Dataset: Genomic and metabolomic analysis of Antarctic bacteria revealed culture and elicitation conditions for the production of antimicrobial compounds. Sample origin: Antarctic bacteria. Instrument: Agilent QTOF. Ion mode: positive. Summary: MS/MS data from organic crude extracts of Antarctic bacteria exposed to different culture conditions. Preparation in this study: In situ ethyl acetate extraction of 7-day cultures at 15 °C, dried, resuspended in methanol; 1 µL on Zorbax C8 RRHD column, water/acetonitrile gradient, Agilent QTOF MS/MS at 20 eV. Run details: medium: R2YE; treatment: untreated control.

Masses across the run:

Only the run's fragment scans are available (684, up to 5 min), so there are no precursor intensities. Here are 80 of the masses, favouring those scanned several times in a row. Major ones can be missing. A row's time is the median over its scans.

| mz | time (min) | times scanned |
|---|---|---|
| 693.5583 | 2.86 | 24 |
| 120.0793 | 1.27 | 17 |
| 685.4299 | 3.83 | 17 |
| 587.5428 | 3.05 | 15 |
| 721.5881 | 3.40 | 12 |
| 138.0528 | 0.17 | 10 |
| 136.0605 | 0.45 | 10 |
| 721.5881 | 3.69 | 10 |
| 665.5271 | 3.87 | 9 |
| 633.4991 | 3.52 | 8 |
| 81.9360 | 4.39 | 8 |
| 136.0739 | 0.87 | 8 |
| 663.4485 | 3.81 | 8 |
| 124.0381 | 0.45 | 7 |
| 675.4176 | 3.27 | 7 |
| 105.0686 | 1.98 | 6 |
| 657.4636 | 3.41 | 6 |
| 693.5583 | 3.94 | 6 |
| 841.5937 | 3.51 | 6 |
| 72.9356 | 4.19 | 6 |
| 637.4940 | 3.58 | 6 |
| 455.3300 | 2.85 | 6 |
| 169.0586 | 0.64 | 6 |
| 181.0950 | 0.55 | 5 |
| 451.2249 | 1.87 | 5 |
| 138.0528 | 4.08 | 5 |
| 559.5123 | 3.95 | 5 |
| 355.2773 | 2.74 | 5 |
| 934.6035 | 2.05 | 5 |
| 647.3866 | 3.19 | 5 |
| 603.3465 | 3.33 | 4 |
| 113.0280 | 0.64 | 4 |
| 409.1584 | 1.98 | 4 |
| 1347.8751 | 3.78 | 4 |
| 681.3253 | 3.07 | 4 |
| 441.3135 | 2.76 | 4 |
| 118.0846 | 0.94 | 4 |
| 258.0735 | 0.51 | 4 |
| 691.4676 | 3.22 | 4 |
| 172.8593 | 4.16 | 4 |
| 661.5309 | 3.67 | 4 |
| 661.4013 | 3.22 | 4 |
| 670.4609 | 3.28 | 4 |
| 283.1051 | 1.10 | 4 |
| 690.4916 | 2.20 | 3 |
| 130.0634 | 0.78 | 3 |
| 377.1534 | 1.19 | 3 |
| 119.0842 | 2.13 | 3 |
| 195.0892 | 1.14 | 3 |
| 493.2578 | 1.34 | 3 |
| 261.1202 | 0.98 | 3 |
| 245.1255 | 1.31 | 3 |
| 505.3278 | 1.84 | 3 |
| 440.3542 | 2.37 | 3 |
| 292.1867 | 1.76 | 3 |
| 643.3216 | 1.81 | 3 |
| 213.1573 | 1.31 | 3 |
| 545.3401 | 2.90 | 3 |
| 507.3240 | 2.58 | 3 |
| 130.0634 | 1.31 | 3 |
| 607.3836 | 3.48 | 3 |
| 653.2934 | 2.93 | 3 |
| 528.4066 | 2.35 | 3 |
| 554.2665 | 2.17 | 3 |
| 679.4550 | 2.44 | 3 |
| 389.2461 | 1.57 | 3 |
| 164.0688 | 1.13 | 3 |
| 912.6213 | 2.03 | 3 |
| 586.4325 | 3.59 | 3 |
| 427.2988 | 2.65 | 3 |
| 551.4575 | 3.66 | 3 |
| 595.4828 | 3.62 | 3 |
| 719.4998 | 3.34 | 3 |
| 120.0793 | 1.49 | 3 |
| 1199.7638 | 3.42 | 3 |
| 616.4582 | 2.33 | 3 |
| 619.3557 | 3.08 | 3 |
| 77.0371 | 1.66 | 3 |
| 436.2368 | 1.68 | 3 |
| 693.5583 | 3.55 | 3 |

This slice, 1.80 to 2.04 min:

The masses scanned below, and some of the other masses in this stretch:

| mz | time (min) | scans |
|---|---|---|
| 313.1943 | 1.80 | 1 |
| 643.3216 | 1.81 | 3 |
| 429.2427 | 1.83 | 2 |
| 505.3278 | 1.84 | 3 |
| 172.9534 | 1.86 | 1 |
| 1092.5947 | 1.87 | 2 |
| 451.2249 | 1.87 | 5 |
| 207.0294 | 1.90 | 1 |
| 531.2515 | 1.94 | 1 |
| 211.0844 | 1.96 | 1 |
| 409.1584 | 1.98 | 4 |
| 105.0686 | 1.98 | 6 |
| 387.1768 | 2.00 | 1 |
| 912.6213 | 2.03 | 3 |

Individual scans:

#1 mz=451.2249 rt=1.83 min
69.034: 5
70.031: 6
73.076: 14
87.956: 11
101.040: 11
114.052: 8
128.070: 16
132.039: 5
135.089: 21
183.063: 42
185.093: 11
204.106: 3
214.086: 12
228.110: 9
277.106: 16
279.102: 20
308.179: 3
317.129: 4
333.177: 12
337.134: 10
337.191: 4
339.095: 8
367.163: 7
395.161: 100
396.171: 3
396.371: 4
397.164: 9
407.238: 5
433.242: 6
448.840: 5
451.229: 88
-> The ion is C22H36NaO8+. This ion alone may not settle the call. Much of the strong signal is not assigned to this ion.

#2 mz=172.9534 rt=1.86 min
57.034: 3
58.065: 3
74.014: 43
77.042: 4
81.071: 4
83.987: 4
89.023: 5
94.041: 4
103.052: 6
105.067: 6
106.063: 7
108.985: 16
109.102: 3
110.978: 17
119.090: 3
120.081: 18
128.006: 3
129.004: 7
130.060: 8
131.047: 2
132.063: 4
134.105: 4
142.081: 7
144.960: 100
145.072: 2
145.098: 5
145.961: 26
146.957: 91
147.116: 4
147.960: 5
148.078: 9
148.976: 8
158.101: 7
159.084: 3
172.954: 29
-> Mass differences fit CO to 144.960.

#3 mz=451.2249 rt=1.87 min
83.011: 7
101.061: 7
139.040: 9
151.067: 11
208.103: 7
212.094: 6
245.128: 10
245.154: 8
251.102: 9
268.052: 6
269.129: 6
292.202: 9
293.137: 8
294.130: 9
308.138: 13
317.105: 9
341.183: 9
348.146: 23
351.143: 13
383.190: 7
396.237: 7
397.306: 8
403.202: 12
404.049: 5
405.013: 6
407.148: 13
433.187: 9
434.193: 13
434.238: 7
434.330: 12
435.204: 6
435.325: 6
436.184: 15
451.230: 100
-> Ion formula probably C22H36NaO8+. This ion alone may not settle the call.

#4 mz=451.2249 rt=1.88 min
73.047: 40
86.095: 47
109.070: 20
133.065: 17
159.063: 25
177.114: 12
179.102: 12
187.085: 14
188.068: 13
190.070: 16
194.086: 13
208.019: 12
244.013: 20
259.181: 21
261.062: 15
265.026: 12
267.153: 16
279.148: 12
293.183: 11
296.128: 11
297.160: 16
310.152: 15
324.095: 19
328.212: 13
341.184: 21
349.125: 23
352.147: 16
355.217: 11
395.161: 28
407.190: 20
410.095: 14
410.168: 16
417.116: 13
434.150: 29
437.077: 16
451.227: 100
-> Mass differences fit C4H8 to 395.161. Low-mass fragments fit 86.095 C5H12N+.

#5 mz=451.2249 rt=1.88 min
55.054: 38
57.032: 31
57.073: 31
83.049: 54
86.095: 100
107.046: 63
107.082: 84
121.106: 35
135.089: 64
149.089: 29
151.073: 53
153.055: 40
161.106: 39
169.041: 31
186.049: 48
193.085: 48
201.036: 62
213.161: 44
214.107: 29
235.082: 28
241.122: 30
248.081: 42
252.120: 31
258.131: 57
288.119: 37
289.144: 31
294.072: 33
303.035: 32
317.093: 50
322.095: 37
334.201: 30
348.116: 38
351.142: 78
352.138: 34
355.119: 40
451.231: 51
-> Low-mass fragments fit 86.095 C5H12N+, 57.032 C3H5O+, 55.054 C4H7+.

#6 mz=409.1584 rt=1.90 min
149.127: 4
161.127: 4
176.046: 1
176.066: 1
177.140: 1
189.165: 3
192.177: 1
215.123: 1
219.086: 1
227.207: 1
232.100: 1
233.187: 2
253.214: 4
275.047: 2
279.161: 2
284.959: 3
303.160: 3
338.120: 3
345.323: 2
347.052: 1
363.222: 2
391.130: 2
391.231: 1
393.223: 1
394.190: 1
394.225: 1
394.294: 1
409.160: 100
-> Ion formula probably C22H26NaO6+. A better scan would help confirm this.

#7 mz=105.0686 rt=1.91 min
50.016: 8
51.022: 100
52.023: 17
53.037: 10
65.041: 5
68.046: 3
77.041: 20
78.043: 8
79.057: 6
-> The ion is C8H9+. A better scan would help confirm this.
Annotated peaks: 53.037 C4H5+ (C4H4 lost); 51.022 C4H3+ (C4H6 lost)

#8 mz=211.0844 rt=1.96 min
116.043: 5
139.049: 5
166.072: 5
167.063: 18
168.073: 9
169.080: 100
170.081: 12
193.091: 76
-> The ion is C13H11N2O+. A better scan would help confirm this.

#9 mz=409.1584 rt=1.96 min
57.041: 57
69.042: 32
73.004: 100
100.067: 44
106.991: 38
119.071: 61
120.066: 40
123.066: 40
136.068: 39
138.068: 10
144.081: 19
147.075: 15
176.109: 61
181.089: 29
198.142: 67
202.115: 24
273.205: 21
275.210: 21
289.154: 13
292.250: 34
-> Ion formula probably C22H26NaO6+. A better scan would help confirm this.

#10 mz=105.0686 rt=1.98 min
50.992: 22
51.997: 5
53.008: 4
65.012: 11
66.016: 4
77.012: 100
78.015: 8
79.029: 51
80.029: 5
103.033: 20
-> The ion is C8H9+. A better scan would help confirm this. Much of the strong signal is not assigned to this ion.

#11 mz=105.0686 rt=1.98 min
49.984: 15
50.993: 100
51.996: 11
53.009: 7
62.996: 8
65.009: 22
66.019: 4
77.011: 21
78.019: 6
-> The ion is C8H9+. A better scan would help confirm this. Much of the strong signal is not assigned to this ion.

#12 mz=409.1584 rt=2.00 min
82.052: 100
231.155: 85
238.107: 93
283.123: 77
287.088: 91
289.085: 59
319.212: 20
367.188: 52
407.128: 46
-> Ion formula probably C22H26NaO6+. A better scan would help confirm this.

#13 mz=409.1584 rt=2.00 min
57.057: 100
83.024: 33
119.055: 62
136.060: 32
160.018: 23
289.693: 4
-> Ion formula probably C22H26NaO6+. A better scan would help confirm this. Much of the strong signal is not assigned to this ion.

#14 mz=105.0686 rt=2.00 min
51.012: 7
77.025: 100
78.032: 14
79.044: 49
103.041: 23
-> The ion is C8H9+. A better scan would help confirm this.

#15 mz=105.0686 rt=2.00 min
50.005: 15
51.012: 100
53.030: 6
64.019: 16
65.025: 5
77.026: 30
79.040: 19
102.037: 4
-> Ion formula probably C8H9+. Much of the strong signal is not assigned to this ion.

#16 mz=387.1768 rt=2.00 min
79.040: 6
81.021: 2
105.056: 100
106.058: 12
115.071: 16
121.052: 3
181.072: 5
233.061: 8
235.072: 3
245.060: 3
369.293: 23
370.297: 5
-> The ion is C22H27O6+. A better scan would help confirm this. Much of the strong signal is not assigned to this ion.

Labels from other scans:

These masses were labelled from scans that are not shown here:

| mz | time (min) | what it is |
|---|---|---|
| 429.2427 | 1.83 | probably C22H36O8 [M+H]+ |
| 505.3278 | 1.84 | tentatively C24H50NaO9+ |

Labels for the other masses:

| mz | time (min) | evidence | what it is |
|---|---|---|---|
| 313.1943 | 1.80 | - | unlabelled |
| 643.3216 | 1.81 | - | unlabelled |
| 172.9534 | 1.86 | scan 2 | unlabelled |
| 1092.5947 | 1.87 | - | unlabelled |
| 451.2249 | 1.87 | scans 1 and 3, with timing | probably [M+Na]+ of the molecule that gives 429.2427 (C22H36O8) |
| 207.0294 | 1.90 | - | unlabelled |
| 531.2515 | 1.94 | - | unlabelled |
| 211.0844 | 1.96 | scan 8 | probably C13H11N2O+ |
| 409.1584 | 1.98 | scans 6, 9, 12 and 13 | tentatively C22H26NaO6+ |
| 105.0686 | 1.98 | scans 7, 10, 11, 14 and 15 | probably C8H9+ |
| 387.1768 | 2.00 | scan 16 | probably C22H27O6+ (the spectrum may be mixed) |
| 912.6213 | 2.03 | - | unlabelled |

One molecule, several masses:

- At 1.83 min, 2 masses probably come from one molecule, C22H36O8: 429.2427 [M+H]+ and 451.2249 [M+Na]+.